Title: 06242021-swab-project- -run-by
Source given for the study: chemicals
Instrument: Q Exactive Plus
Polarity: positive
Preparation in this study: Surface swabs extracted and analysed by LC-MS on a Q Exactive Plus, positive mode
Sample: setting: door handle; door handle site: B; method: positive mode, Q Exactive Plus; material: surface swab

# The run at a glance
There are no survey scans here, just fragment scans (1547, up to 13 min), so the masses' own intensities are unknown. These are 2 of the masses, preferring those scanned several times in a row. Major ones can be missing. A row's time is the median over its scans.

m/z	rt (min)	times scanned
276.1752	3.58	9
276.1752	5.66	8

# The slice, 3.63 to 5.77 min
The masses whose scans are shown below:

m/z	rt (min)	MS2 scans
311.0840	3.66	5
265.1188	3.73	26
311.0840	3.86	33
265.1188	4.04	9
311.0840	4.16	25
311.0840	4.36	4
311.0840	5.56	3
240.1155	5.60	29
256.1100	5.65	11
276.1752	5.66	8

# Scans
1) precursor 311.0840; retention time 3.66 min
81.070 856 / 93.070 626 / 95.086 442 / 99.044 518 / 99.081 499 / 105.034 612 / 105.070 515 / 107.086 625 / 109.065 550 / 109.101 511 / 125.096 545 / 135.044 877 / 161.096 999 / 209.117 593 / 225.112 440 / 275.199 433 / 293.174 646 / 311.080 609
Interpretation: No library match. Formula: undetermined. Low-mass fragments fit 109.065 C7H9O+, 107.086 C8H11+, 105.070 C8H9+, 99.044 C5H7O2+, 93.070 C7H9+.

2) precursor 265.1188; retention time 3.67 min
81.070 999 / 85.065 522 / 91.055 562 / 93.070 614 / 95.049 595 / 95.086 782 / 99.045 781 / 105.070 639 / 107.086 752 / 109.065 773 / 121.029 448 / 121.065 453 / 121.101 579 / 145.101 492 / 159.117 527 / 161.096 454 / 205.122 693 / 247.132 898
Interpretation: Best ion formula, uncertain: C13H17N2O4+. Confidence 0.54.

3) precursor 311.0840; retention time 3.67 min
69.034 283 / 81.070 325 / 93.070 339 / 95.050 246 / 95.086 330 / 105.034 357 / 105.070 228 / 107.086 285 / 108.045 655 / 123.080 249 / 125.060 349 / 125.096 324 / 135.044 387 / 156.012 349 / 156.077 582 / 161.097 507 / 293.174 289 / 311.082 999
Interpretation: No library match. Formula: undetermined. Low-mass fragments fit 125.060 C7H9O2+, 108.045 C6H6NO+, 107.086 C8H11+, 95.086 C7H11+, 93.070 C7H9+.

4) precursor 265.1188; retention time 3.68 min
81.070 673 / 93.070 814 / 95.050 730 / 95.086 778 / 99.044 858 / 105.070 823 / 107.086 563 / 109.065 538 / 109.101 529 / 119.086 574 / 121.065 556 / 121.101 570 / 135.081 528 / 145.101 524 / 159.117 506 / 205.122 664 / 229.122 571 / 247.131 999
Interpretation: The ion is C13H17N2O4+. A better scan would help confirm this. Confidence 0.91.

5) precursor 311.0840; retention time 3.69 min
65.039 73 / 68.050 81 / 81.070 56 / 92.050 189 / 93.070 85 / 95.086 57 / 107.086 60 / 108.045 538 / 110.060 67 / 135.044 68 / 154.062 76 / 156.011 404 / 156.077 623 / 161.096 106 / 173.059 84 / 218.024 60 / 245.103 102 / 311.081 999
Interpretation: Likely Sulfadimethoxine, COc1cc(NS(=O)(=O)c2ccc(N)cc2)nc(OC)n1 or a close isomer (C12H14N4O4S, [M+H]+). Confidence 0.76.
Chance of each structure for C12H14N4O4S [M+H]+: Sulfadimethoxine, COc1cc(NS(=O)(=O)c2ccc(N)cc2)nc(OC)n1 0.36 | Sulfadoxine, COc1ncnc(NS(=O)(=O)c2ccc(N)cc2)c1OC 0.11 | sulphamoprine, COc1cc(OC)nc(NS(=O)(=O)c2ccc(N)cc2)n1 0.04 | none of these 0.49

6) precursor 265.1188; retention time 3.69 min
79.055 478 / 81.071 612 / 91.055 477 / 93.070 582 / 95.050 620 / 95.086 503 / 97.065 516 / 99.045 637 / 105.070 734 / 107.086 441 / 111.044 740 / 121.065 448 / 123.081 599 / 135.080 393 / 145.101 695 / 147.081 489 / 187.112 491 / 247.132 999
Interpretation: The ion is C13H17N2O4+. Confidence 0.93.

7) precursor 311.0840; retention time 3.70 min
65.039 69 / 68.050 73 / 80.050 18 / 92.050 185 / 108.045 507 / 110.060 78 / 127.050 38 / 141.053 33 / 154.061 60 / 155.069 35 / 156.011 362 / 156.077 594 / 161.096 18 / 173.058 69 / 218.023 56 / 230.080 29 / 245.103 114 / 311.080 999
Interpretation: Likely Sulfadimethoxine, COc1cc(NS(=O)(=O)c2ccc(N)cc2)nc(OC)n1 or a close isomer (C12H14N4O4S, [M+H]+). Confidence 0.78.
Chance of each structure for C12H14N4O4S [M+H]+: Sulfadimethoxine, COc1cc(NS(=O)(=O)c2ccc(N)cc2)nc(OC)n1 0.37 | Sulfadoxine, COc1ncnc(NS(=O)(=O)c2ccc(N)cc2)c1OC 0.11 | sulphamoprine, COc1cc(OC)nc(NS(=O)(=O)c2ccc(N)cc2)n1 0.04 | none of these 0.48

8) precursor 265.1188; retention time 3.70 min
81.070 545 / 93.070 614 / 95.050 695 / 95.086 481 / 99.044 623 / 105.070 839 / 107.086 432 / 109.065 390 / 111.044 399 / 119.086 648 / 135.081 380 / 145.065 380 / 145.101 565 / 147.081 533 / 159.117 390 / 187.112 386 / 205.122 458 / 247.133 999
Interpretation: The ion is C13H17N2O4+. A better scan would help confirm this. Confidence 0.91.

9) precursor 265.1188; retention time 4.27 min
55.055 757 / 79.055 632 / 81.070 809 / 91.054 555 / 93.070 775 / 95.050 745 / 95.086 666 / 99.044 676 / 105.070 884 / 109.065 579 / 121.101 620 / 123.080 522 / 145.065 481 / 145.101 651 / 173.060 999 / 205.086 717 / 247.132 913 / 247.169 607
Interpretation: Best ion formula, uncertain: C13H17N2O4+. Confidence 0.60.

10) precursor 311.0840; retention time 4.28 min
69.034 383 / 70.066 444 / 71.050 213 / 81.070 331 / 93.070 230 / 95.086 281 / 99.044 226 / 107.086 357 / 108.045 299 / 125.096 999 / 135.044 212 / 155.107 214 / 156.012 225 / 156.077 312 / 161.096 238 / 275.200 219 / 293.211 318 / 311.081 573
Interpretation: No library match. Formula: undetermined. Low-mass fragments fit 108.045 C6H6NO+, 107.086 C8H11+, 95.086 C7H11+, 93.070 C7H9+, 81.070 C6H9+.

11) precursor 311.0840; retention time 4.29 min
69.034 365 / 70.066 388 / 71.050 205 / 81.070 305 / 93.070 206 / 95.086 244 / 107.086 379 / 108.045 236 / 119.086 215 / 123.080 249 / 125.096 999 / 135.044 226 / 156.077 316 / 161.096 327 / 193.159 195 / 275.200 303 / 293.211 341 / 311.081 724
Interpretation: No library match. Formula: undetermined. Low-mass fragments fit 119.086 C9H11+, 108.045 C6H6NO+, 107.086 C8H11+, 95.086 C7H11+, 93.070 C7H9+.

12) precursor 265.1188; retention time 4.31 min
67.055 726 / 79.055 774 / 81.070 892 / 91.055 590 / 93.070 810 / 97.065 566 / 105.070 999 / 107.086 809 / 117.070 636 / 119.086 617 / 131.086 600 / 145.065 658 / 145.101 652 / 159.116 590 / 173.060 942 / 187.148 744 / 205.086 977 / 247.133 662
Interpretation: Best ion formula, uncertain: C13H17N2O4+. Confidence 0.60.

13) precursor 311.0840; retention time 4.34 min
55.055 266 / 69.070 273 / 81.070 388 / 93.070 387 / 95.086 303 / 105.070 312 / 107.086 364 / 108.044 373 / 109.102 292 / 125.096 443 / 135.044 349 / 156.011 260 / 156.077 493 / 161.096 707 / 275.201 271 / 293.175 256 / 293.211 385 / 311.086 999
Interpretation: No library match. Formula: undetermined. Low-mass fragments fit 108.044 C6H6NO+, 107.086 C8H11+, 105.070 C8H9+, 93.070 C7H9+, 81.070 C6H9+.

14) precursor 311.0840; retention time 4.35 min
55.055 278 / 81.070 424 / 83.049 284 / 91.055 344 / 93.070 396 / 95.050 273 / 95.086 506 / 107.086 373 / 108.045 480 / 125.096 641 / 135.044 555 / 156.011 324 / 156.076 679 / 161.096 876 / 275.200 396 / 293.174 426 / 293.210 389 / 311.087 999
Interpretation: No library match. Formula: undetermined. Low-mass fragments fit 156.076 C6H10N3O2+, 108.045 C6H6NO+, 107.086 C8H11+, 95.086 C7H11+, 93.070 C7H9+.

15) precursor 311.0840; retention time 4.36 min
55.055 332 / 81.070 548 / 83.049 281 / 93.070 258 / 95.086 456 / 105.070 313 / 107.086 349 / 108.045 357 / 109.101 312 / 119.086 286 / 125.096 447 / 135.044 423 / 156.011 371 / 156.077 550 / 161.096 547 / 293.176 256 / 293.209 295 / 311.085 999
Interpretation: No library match. Formula: undetermined. Low-mass fragments fit 108.045 C6H6NO+, 107.086 C8H11+, 105.070 C8H9+, 95.086 C7H11+, 81.070 C6H9+.

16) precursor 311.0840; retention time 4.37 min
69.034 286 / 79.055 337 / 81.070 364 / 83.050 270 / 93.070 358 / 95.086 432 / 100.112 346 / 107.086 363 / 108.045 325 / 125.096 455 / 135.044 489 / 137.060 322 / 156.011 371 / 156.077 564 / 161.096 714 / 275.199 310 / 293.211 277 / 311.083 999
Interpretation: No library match. Formula: undetermined. Low-mass fragments fit 108.045 C6H6NO+, 107.086 C8H11+, 100.112 C6H14N+, 95.086 C7H11+.

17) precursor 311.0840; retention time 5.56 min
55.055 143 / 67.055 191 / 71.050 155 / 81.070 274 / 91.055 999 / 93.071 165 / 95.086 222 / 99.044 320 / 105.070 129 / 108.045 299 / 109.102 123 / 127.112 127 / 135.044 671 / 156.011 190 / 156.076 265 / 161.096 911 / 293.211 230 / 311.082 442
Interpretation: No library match. Formula: undetermined. Low-mass fragments fit 108.045 C6H6NO+, 105.070 C8H9+, 99.044 C5H7O2+, 95.086 C7H11+, 91.055 C7H7+.

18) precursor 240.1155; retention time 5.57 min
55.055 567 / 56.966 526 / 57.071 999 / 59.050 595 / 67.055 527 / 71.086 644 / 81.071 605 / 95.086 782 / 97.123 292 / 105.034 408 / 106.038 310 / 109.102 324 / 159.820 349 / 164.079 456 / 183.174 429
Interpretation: Best ion formula, uncertain: C13H19ClNO+. A better scan would help confirm this. Confidence 0.78.

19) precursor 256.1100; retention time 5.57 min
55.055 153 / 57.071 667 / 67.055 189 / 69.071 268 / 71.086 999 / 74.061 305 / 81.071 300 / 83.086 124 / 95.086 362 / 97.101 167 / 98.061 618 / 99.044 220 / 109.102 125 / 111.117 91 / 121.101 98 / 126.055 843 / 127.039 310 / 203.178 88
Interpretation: Best ion formula, uncertain: C13H19ClNO2+. This spectrum alone may not be enough to confirm it. Confidence 0.59.
Chance of each structure for C13H18ClNO2 [M+H]+: Radafaxine, CC1NC(C)(C)COC1(O)c1cccc(Cl)c1 0.20 | hydroxybupropion, CC(NC(C)(C)CO)C(=O)c1cccc(Cl)c1 0.03 | 2-(4-chlorophenyl)-3,5,5-trimethylmorpholin-2-ol, CC1NC(C)(C)COC1(O)c1ccc(Cl)cc1 0.03 | none of these 0.74

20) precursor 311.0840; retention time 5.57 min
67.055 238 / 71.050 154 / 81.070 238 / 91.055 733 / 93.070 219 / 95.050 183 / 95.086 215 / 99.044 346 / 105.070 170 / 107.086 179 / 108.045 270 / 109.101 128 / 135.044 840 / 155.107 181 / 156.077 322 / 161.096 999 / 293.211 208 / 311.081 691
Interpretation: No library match. Formula candidates: C18H16O3P+ 0.37. Low-mass fragments fit 108.045 C6H6NO+, 99.044 C5H7O2+, 95.086 C7H11+, 93.070 C7H9+, 91.055 C7H7+.

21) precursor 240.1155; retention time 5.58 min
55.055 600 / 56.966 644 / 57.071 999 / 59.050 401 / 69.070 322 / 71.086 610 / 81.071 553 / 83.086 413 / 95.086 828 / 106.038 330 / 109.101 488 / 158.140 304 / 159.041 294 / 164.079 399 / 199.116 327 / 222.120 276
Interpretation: Best ion formula, uncertain: C13H19ClNO+. A better scan would help confirm this. Confidence 0.78.

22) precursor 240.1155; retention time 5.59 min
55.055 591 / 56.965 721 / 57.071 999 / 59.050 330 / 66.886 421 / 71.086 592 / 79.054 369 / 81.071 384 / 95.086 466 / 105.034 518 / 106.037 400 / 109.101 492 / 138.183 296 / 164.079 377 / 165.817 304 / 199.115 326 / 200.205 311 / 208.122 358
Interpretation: Best ion formula, uncertain: C13H19ClNO+. A better scan would help confirm this. Confidence 0.78.

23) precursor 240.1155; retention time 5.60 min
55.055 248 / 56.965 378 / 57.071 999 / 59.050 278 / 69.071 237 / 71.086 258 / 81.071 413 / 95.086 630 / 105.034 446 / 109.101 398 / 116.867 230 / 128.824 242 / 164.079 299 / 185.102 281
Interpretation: Best ion formula, uncertain: C13H19ClNO+. Confidence 0.53.

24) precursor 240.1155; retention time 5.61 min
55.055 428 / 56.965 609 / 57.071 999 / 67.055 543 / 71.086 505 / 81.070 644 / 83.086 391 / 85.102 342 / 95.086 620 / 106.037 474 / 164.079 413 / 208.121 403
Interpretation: Best ion formula, uncertain: C13H19ClNO+. A better scan would help confirm this. Confidence 0.78.

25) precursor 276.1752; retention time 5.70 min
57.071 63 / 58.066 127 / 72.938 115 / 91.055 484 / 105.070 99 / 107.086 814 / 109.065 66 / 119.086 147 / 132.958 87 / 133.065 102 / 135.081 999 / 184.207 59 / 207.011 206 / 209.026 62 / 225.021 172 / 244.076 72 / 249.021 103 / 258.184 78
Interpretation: Best ion formula, uncertain: C20H22N+. A better scan would help confirm this.

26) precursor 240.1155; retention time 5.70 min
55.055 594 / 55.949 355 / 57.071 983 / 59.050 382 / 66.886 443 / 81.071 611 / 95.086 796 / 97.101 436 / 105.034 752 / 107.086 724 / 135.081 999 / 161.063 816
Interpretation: Best ion formula, uncertain: C13H19ClNO+. This spectrum alone may not be enough to confirm it. Confidence 0.63.

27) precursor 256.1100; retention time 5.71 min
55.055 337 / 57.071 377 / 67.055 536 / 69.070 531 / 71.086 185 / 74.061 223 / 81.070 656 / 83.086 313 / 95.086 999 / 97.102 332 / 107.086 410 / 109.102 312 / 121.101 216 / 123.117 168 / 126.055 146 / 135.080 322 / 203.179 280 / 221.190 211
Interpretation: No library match. Formula: undetermined. Low-mass fragments fit 135.080 C9H11O+, 107.086 C8H11+, 97.102 C7H13+, 95.086 C7H11+, 83.086 C6H11+.

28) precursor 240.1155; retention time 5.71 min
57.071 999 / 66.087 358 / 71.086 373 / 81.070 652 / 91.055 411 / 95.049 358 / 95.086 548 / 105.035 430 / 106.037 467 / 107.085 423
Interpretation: Best ion formula, uncertain: C13H19ClNO+. This spectrum alone may not be enough to confirm it. Confidence 0.56.

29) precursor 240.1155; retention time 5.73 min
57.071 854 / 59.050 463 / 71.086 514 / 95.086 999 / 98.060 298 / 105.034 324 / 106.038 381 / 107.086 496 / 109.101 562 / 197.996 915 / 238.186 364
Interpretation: Best ion formula, uncertain: C13H19ClNO+. This spectrum alone may not be enough to confirm it. Confidence 0.54.

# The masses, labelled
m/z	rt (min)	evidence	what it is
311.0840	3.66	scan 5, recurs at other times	likely Sulfadimethoxine or an isomer, C12H14N4O4S [M+H]+, often an added standard (perhaps background, or a peak's tail)
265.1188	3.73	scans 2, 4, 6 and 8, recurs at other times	tentatively C13H17N2O4+ (perhaps background, or a peak's tail)
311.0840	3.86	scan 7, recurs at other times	likely Sulfadimethoxine or an isomer, C12H14N4O4S [M+H]+, often an added standard (perhaps background, or a peak's tail)
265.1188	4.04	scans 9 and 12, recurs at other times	tentatively C13H17N2O4+ (perhaps background, or a peak's tail)
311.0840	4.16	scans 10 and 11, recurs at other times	unassigned (perhaps background, or a peak's tail)
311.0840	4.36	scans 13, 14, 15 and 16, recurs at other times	unassigned (perhaps background, or a peak's tail)
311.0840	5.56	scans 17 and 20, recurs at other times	unassigned (perhaps background, or a peak's tail)
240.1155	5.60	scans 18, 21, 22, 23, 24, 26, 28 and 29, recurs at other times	tentatively C13H19ClNO+ (perhaps background, or a peak's tail)
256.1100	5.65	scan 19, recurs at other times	tentatively C13H19ClNO2+ (perhaps background, or a peak's tail)
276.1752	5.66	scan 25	tentatively C20H22N+